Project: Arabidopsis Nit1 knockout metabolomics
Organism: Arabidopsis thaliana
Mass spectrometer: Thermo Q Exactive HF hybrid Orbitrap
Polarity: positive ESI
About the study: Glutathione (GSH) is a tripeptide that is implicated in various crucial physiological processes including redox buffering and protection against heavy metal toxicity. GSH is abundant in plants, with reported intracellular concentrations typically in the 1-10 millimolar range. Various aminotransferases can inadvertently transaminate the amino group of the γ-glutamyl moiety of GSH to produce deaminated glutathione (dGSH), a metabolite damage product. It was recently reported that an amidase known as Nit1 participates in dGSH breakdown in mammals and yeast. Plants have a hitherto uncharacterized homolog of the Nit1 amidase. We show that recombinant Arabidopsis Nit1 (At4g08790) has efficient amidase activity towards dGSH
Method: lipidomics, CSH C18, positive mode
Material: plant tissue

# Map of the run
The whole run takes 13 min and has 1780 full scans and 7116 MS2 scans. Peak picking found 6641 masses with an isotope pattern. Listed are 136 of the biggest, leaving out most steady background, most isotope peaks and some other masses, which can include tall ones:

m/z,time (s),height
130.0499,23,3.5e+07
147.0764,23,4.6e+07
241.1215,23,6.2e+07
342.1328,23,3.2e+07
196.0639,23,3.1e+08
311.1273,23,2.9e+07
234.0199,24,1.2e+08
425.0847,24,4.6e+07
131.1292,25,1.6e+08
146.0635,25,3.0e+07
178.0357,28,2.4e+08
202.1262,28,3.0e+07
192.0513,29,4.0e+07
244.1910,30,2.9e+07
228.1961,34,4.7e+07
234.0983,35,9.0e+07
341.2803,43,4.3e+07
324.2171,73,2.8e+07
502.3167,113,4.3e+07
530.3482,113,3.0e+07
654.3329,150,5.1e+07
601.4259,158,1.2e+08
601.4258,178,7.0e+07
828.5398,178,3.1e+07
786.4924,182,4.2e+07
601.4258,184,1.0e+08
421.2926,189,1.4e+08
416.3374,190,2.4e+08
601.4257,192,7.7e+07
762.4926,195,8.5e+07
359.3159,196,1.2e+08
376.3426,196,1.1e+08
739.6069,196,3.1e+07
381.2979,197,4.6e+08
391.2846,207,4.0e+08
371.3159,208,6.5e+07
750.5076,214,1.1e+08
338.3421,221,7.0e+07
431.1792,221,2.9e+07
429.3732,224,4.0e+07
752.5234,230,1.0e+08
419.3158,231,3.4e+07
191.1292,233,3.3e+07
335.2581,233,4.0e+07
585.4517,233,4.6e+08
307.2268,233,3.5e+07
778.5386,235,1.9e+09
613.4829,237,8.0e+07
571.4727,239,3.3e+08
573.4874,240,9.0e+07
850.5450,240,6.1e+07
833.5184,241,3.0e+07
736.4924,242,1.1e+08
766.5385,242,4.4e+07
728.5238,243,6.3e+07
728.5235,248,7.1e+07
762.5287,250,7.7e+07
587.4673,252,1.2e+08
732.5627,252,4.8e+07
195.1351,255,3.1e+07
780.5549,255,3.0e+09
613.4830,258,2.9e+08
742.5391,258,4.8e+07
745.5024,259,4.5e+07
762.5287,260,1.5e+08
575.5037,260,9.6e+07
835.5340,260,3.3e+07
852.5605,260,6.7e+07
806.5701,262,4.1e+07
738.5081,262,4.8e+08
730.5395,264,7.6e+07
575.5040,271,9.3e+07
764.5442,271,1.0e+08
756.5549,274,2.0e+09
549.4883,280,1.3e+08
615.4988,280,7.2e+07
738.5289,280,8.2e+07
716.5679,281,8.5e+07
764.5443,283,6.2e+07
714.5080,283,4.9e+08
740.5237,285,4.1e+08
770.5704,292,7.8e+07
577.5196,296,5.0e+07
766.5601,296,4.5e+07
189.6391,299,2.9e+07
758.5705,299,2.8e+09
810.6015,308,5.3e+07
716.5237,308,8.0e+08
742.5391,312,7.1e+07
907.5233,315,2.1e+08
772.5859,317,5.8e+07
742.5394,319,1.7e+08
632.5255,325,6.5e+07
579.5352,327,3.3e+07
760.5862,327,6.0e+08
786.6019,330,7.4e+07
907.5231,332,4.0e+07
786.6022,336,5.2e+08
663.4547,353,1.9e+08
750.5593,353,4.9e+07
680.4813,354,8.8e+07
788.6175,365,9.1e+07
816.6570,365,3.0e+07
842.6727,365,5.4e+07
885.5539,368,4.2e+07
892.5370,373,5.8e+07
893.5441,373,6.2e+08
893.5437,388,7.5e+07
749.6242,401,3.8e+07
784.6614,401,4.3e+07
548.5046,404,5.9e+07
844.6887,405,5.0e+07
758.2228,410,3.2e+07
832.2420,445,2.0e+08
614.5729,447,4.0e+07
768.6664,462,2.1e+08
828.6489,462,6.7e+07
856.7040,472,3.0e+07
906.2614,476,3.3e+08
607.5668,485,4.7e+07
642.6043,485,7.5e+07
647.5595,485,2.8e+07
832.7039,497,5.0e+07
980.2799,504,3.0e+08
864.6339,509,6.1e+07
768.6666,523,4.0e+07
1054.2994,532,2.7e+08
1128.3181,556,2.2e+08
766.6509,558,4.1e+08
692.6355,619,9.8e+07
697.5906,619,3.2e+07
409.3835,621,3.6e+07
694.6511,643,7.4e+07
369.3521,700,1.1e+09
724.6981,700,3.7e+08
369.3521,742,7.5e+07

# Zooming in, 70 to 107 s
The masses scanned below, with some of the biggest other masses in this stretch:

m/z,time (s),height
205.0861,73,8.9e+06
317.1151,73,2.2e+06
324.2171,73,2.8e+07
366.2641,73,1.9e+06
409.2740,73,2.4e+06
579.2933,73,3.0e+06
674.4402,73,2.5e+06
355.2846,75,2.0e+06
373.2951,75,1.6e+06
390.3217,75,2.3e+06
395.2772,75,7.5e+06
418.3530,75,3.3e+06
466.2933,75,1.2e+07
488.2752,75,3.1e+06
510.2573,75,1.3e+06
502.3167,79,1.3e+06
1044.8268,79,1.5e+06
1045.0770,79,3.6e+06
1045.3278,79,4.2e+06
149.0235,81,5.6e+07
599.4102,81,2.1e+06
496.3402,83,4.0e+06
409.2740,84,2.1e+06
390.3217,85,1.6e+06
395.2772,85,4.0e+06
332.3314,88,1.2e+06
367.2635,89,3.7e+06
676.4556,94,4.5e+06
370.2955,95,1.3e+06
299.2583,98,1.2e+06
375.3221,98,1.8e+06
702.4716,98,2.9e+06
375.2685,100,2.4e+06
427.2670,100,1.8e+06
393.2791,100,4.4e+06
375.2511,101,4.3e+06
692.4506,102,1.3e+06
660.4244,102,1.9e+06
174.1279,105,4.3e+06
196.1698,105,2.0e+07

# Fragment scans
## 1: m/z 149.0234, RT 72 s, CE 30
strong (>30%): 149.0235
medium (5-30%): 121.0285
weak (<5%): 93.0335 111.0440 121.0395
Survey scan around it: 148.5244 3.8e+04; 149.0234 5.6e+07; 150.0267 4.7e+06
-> Composition C8H5O3+; not identified further.
Assigned peaks:
m/z 93.0335 C6H5O+
m/z 121.0285 C7H5O2+
m/z 149.0235 C8H5O3+ (precursor)

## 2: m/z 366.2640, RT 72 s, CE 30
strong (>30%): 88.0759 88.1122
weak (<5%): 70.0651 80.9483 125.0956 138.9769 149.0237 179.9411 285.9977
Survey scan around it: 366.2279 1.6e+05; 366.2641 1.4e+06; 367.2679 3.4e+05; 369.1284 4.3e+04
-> Tentative composition C21H36NO4+.
Assigned peaks:
m/z 88.0759 C4H10NO+
m/z 88.1122 C5H14N+

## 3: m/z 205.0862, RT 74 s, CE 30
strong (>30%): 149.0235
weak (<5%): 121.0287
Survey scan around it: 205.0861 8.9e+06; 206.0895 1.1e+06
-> Composition C12H13O3+; not identified further.
Assigned peaks:
m/z 149.0235 C8H5O3+

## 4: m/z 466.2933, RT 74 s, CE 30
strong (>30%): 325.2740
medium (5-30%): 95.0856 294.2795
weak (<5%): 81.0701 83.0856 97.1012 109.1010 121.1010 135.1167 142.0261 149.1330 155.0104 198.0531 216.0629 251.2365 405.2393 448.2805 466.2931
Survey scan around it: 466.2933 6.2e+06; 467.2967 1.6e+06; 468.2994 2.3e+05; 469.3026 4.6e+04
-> [M+H]+ of LPE 17:1, C22H44NO7P (rule-based lipid annotation).
Assigned peaks:
m/z 81.0701 C6H9+
m/z 95.0856 C7H11+
m/z 155.0104 C3H8O5P+
m/z 294.2795 C19H36NO+
m/z 325.2740 C20H37O3+
m/z 466.2931 C22H45NO7P+ (precursor)

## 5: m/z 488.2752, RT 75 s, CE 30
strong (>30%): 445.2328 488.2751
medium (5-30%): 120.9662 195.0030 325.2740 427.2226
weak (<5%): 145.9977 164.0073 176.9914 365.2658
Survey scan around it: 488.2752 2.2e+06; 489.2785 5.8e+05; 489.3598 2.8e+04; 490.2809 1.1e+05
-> Appears at about the same time as scan 4, and together they fit one molecule, C22H44NO7P, as [M+H]+ there and [M+Na]+ here. So this ion is probably C22H44NNaO7P+.
Assigned peaks:
m/z 195.0030 C3H9NaO6P+
m/z 325.2740 C20H37O3+
m/z 427.2226 C20H37NaO6P+
m/z 445.2328 C20H39NaO7P+
m/z 488.2751 C22H44NNaO7P+ (precursor)

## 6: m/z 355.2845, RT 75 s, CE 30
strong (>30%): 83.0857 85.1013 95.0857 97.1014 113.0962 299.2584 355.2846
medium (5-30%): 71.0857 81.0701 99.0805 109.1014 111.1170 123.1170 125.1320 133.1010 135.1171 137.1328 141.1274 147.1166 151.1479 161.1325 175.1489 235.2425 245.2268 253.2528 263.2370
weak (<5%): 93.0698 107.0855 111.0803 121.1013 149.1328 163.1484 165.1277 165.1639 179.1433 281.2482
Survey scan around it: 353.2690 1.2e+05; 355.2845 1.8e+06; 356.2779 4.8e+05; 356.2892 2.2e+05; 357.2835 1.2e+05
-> Composition C21H39O4+; not identified further.
Assigned peaks:
m/z 71.0857 C5H11+
m/z 81.0701 C6H9+
m/z 83.0857 C6H11+
m/z 85.1013 C6H13+
m/z 93.0698 C7H9+
m/z 95.0857 C7H11+
m/z 97.1014 C7H13+
m/z 99.0805 C6H11O+
m/z 107.0855 C8H11+
m/z 109.1014 C8H13+
m/z 111.0803 C7H11O+
m/z 111.1170 C8H15+
m/z 113.0962 C7H13O+
m/z 121.1013 C9H13+
m/z 123.1170 C9H15+
m/z 125.1320 C9H17+
m/z 133.1010 C10H13+
m/z 135.1171 C10H15+
m/z 137.1328 C10H17+
m/z 141.1274 C9H17O+
m/z 147.1166 C11H15+
m/z 149.1328 C11H17+
m/z 151.1479 C11H19+
m/z 161.1325 C12H17+
m/z 163.1484 C12H19+
m/z 165.1277 C11H17O+
m/z 165.1639 C12H21+
m/z 175.1489 C13H19+
m/z 179.1433 C12H19O+
m/z 235.2425 C17H31+
m/z 245.2268 C18H29+
m/z 253.2528 C17H33O+
m/z 263.2370 C18H31O+
m/z 281.2482 C18H33O2+
m/z 299.2584 C18H35O3+
m/z 355.2846 C21H39O4+ (precursor)

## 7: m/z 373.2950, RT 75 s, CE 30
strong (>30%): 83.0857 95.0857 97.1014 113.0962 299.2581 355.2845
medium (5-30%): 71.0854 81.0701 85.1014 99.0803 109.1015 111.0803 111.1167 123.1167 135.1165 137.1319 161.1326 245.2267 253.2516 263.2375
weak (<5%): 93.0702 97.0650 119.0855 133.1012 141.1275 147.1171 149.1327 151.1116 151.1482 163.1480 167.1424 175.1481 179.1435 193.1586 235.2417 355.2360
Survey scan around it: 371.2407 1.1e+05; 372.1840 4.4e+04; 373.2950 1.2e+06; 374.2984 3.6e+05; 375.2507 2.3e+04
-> Composition C21H41O5+; not identified further.
Assigned peaks:
m/z 71.0854 C5H11+
m/z 81.0701 C6H9+
m/z 83.0857 C6H11+
m/z 85.1014 C6H13+
m/z 95.0857 C7H11+
m/z 97.1014 C7H13+
m/z 99.0803 C6H11O+
m/z 109.1015 C8H13+
m/z 111.0803 C7H11O+
m/z 111.1167 C8H15+
m/z 113.0962 C7H13O+
m/z 123.1167 C9H15+
m/z 135.1165 C10H15+
m/z 137.1319 C10H17+
m/z 147.1171 C11H15+
m/z 161.1326 C12H17+
m/z 245.2267 C18H29+
m/z 263.2375 C18H31O+
m/z 299.2581 C18H35O3+
m/z 355.2845 C21H39O4+

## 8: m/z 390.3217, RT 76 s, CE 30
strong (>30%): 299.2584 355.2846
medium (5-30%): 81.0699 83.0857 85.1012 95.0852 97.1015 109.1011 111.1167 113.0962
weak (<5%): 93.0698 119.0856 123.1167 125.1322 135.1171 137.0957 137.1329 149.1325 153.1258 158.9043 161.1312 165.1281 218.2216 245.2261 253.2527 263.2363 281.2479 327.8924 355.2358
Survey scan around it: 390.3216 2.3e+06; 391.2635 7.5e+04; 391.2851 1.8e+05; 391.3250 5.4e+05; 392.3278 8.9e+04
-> Comes out with scan 7, and the two masses fit one molecule, C21H40O5, as [M+H]+ there and [M+NH4]+ here. Probably MG 18:1;O, C21H40O5, as [M+NH4]+.
Assigned peaks:
m/z 81.0699 C6H9+
m/z 83.0857 C6H11+
m/z 85.1012 C6H13+
m/z 95.0852 C7H11+
m/z 97.1015 C7H13+
m/z 109.1011 C8H13+
m/z 111.1167 C8H15+
m/z 113.0962 C7H13O+
m/z 253.2527 C17H33O+
m/z 299.2584 C18H35O3+
m/z 355.2846 C21H39O4+

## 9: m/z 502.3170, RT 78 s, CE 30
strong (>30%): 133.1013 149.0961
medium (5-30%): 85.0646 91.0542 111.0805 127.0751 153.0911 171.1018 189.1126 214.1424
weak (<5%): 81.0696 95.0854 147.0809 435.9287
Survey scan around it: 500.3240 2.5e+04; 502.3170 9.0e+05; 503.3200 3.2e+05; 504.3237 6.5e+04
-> C29H40O6, [M+NH4]+: CCCc1ccc(C2OC(C(O)CO)C3OC(c4ccc(CCC)cc4)OC(CCC)C3O2)cc1 or an isomer (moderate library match). Compound class: Benzenoids / Benzene and substituted derivatives.
Assigned peaks:
m/z 85.0646 C5H9O+
m/z 91.0542 C7H7+
m/z 133.1013 C10H13+
m/z 147.0809 C10H11O+
m/z 149.0961 C10H13O+
m/z 153.0911 C9H13O2+
m/z 171.1018 C9H15O3+
m/z 189.1126 C9H17O4+

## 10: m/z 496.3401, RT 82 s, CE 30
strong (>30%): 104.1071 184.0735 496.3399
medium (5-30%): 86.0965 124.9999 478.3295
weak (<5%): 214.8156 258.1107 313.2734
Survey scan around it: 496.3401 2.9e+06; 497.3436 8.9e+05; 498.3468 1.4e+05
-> Fragments are those of a lysophosphatidylcholine. Mass fits LPC 16:0, C24H50NO7P, as [M+H]+.
Assigned peaks:
m/z 86.0965 C5H12N+
m/z 104.1071 C5H14NO+
m/z 124.9999 C2H6O4P+
m/z 184.0735 C5H15NO4P+
m/z 478.3295 C24H49NO6P+
m/z 496.3399 C24H51NO7P+ (precursor)

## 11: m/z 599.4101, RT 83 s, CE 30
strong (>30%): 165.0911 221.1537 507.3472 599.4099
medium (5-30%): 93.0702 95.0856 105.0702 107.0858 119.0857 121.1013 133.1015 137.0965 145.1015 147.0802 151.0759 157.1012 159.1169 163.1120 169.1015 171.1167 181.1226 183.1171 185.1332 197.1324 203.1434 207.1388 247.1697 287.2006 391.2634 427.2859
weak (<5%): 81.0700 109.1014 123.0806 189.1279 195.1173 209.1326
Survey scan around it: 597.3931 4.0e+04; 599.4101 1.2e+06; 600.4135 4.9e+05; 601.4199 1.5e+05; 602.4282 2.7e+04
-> Composition C40H55O4+; not identified further. Likely class: Prenol lipids.
Assigned peaks:
m/z 81.0700 C6H9+
m/z 93.0702 C7H9+
m/z 95.0856 C7H11+
m/z 105.0702 C8H9+
m/z 107.0858 C8H11+
m/z 109.1014 C8H13+
m/z 119.0857 C9H11+
m/z 121.1013 C9H13+
m/z 123.0806 C8H11O+
m/z 133.1015 C10H13+
m/z 137.0965 C9H13O+
m/z 145.1015 C11H13+
m/z 147.0802 C10H11O+
m/z 151.0759 C9H11O2+
m/z 157.1012 C12H13+
m/z 159.1169 C12H15+
m/z 163.1120 C11H15O+
m/z 165.0911 C10H13O2+
m/z 169.1015 C13H13+
m/z 171.1167 C13H15+
m/z 181.1226 C11H17O2+
m/z 183.1171 C14H15+
m/z 185.1332 C14H17+
m/z 189.1279 C13H17O+
m/z 195.1173 C15H15+
m/z 197.1324 C15H17+
m/z 203.1434 C14H19O+
m/z 207.1388 C13H19O2+
m/z 209.1326 C16H17+
m/z 221.1537 C14H21O2+
m/z 247.1697 C16H23O2+
m/z 287.2006 C19H27O2+
m/z 391.2634 C27H35O2+
m/z 427.2859 C27H39O4+
m/z 507.3472 C33H47O4+
m/z 599.4099 C40H55O4+ (precursor)

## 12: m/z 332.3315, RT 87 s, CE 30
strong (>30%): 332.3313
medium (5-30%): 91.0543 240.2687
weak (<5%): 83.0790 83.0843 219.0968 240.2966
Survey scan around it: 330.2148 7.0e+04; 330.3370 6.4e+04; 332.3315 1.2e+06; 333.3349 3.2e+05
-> Composition C23H42N+; not identified further. Likely class: Benzene and substituted derivatives.
Assigned peaks:
m/z 91.0543 C7H7+
m/z 240.2687 C16H34N+
m/z 332.3313 C23H42N+ (precursor)

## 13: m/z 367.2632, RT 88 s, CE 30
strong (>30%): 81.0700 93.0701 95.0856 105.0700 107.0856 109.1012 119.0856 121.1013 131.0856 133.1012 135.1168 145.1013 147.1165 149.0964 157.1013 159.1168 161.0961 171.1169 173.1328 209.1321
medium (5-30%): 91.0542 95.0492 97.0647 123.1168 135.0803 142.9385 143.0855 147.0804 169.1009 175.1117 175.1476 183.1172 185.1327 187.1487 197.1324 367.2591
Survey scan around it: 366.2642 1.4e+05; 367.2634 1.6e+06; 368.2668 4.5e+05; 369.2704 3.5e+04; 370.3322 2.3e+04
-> Composition C25H35O2+; not identified further. Likely class: Prenol lipids.
Possible structures (probability):
CC(C=O)=CC=CC=C(C)C=CC=C(C)C=CC1C(C)=CC(O)CC1(C)C as [M+H]+ 0.19
CC(C=O)=CC=CC=C(C)C=CC=C(C)C=CC1(O)C(C)(C)CCCC1(C)O as [M+H-H2O]+ 0.08
something else 0.73
Assigned peaks:
m/z 81.0700 C6H9+
m/z 91.0542 C7H7+
m/z 93.0701 C7H9+
m/z 95.0492 C6H7O+
m/z 95.0856 C7H11+
m/z 97.0647 C6H9O+
m/z 105.0700 C8H9+
m/z 107.0856 C8H11+
m/z 109.1012 C8H13+
m/z 119.0856 C9H11+
m/z 121.1013 C9H13+
m/z 123.1168 C9H15+
m/z 131.0856 C10H11+
m/z 133.1012 C10H13+
m/z 135.0803 C9H11O+
m/z 135.1168 C10H15+
m/z 143.0855 C11H11+
m/z 145.1013 C11H13+
m/z 147.0804 C10H11O+
m/z 147.1165 C11H15+
m/z 149.0964 C10H13O+
m/z 157.1013 C12H13+
m/z 159.1168 C12H15+
m/z 161.0961 C11H13O+
m/z 169.1009 C13H13+
m/z 171.1169 C13H15+
m/z 173.1328 C13H17+
m/z 175.1117 C12H15O+
m/z 175.1476 C13H19+
m/z 183.1172 C14H15+
m/z 185.1327 C14H17+
m/z 187.1487 C14H19+
m/z 197.1324 C15H17+
m/z 209.1321 C16H17+

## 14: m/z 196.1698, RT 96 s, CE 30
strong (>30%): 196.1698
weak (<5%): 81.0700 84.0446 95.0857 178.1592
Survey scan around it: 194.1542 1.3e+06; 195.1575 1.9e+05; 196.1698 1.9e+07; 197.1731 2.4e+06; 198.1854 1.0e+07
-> Composition C12H22NO+; not identified further.
Assigned peaks:
m/z 81.0700 C6H9+
m/z 84.0446 C4H6NO+
m/z 95.0857 C7H11+
m/z 178.1592 C12H20N+
m/z 196.1698 C12H22NO+ (precursor)

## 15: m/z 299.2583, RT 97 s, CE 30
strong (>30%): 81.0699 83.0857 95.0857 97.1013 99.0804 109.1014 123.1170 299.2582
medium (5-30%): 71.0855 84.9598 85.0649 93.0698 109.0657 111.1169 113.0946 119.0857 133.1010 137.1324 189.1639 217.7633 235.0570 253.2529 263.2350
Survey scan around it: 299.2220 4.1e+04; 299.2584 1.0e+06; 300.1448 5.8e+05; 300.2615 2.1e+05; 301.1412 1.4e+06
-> Composition C18H35O3+; not identified further.
Assigned peaks:
m/z 71.0855 C5H11+
m/z 81.0699 C6H9+
m/z 83.0857 C6H11+
m/z 85.0649 C5H9O+
m/z 93.0698 C7H9+
m/z 95.0857 C7H11+
m/z 97.1013 C7H13+
m/z 99.0804 C6H11O+
m/z 109.0657 C7H9O+
m/z 109.1014 C8H13+
m/z 111.1169 C8H15+
m/z 119.0857 C9H11+
m/z 123.1170 C9H15+
m/z 133.1010 C10H13+
m/z 137.1324 C10H17+
m/z 253.2529 C17H33O+
m/z 299.2582 C18H35O3+ (precursor)

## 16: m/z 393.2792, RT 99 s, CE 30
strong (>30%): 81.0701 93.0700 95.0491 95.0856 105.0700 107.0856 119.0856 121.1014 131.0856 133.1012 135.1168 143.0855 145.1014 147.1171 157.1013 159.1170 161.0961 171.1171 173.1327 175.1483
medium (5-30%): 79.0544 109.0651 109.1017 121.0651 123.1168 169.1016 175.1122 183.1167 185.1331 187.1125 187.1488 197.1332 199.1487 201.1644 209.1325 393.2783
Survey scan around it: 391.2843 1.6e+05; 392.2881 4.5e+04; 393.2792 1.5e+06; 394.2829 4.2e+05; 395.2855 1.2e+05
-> C27H37O2+; most likely C27H36O2 as [M+H]+. No structure assigned. Likely class: Prenol lipids.
Possible structures for C27H36O2 [M+H]+ (probability):
3-hydroxy-10'-apo-alpha-carotenal, CC(C=CC=O)=CC=CC=C(C)C=CC=C(C)C=CC1C(C)=CC(O)CC1(C)C 0.37
something else 0.63
Assigned peaks:
m/z 79.0544 C6H7+
m/z 81.0701 C6H9+
m/z 93.0700 C7H9+
m/z 95.0491 C6H7O+
m/z 95.0856 C7H11+
m/z 105.0700 C8H9+
m/z 107.0856 C8H11+
m/z 109.0651 C7H9O+
m/z 109.1017 C8H13+
m/z 119.0856 C9H11+
m/z 121.0651 C8H9O+
m/z 121.1014 C9H13+
m/z 123.1168 C9H15+
m/z 131.0856 C10H11+
m/z 133.1012 C10H13+
m/z 135.1168 C10H15+
m/z 143.0855 C11H11+
m/z 145.1014 C11H13+
m/z 147.1171 C11H15+
m/z 157.1013 C12H13+
m/z 159.1170 C12H15+
m/z 161.0961 C11H13O+
m/z 169.1016 C13H13+
m/z 171.1171 C13H15+
m/z 173.1327 C13H17+
m/z 175.1122 C12H15O+
m/z 175.1483 C13H19+
m/z 183.1167 C14H15+
m/z 185.1331 C14H17+
m/z 187.1125 C13H15O+
m/z 187.1488 C14H19+
m/z 197.1332 C15H17+
m/z 199.1487 C15H19+
m/z 201.1644 C15H21+
m/z 209.1325 C16H17+
m/z 393.2783 C27H37O2+ (precursor)

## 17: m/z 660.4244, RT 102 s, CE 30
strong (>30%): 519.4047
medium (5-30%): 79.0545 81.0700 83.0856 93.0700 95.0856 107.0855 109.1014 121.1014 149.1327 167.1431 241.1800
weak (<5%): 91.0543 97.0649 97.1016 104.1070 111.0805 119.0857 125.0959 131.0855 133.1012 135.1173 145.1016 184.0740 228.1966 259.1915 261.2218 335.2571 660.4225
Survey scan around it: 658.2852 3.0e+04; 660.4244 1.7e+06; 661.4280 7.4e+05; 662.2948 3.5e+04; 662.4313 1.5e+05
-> Composition C34H63NO9P+; not identified further. Likely class: Glycerophospholipids.
Assigned peaks:
m/z 79.0545 C6H7+
m/z 81.0700 C6H9+
m/z 83.0856 C6H11+
m/z 93.0700 C7H9+
m/z 95.0856 C7H11+
m/z 107.0855 C8H11+
m/z 109.1014 C8H13+
m/z 121.1014 C9H13+
m/z 149.1327 C11H17+
m/z 167.1431 C11H19O+
m/z 241.1800 C14H25O3+
m/z 519.4047 C32H55O5+
m/z 660.4225 C34H63NO9P+ (precursor)

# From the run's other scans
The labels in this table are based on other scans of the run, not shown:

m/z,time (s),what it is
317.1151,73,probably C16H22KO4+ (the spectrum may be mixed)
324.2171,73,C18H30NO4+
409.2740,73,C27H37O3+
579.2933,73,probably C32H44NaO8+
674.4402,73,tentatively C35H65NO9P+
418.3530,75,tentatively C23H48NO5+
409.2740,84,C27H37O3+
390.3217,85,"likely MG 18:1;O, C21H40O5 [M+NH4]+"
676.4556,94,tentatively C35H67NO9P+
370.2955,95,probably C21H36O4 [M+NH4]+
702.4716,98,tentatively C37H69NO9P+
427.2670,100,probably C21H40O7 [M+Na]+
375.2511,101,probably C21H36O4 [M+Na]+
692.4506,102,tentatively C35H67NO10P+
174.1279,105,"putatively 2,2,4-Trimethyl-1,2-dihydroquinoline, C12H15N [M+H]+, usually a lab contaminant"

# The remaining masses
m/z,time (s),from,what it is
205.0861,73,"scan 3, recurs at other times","C12H13O3+ (perhaps background, or a peak's tail)"
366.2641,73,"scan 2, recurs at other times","tentatively C21H36NO4+ (perhaps background, or a peak's tail)"
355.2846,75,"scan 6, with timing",probably [M+H-H2O]+ of the molecule that gives 390.3217 (likely MG 18:1;O)
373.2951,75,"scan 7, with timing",probably [M+H]+ of the molecule that gives 390.3217 (likely MG 18:1;O)
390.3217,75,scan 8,"likely MG 18:1;O, C21H40O5 [M+NH4]+"
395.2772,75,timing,probably [M+Na]+ of the molecule that gives 390.3217 (likely MG 18:1;O)
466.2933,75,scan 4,"LPE 17:1, C22H44NO7P [M+H]+"
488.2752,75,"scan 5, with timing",probably [M+Na]+ of the molecule that gives 466.2933 (LPE 17:1)
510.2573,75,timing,probably [M+2Na-H]+ of the molecule that gives 466.2933 (LPE 17:1)
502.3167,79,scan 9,"tentatively CCCc1ccc(C2OC(C(O)CO)C3OC(c4ccc(CCC)cc4)OC(CCC)C3O2)cc1 or an isomer, C29H40O6 [M+NH4]+"
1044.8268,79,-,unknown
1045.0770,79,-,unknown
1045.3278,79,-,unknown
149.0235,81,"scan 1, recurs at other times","C8H5O3+ (perhaps background, or a peak's tail)"
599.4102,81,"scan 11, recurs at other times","C40H55O4+ (perhaps background, or a peak's tail)"
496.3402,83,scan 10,"LPC 16:0, C24H50NO7P [M+H]+"
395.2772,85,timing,probably [M+Na]+ of the molecule that gives 390.3217 (likely MG 18:1;O)
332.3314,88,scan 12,C23H42N+
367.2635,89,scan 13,C25H35O2+
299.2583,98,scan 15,C18H35O3+
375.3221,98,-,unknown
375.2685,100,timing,probably [M+H-H2O]+ of the molecule that gives 393.2791 (C27H36O2)
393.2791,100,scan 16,probably C27H36O2 [M+H]+
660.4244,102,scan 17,C34H63NO9P+
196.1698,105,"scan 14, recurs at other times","C12H22NO+ (perhaps background, or a peak's tail)"

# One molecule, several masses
- At 75 s, 3 masses probably come from one molecule, LPE 17:1 (C22H44NO7P): 466.2933 [M+H]+, 488.2752 [M+Na]+ and 510.2573 [M+2Na-H]+.
- At 75 s, 4 masses probably come from one molecule, likely MG 18:1;O (C21H40O5): 390.3217 [M+NH4]+, 373.2951 [M+H]+, 395.2772 [M+Na]+ and 355.2846 [M+H-H2O]+.
- At 85 s, 2 masses probably come from one molecule, likely MG 18:1;O (C21H40O5): 390.3217 [M+NH4]+ and 395.2772 [M+Na]+.
- At 100 s, 2 masses probably come from one molecule, C27H36O2: 393.2791 [M+H]+ and 375.2685 [M+H-H2O]+.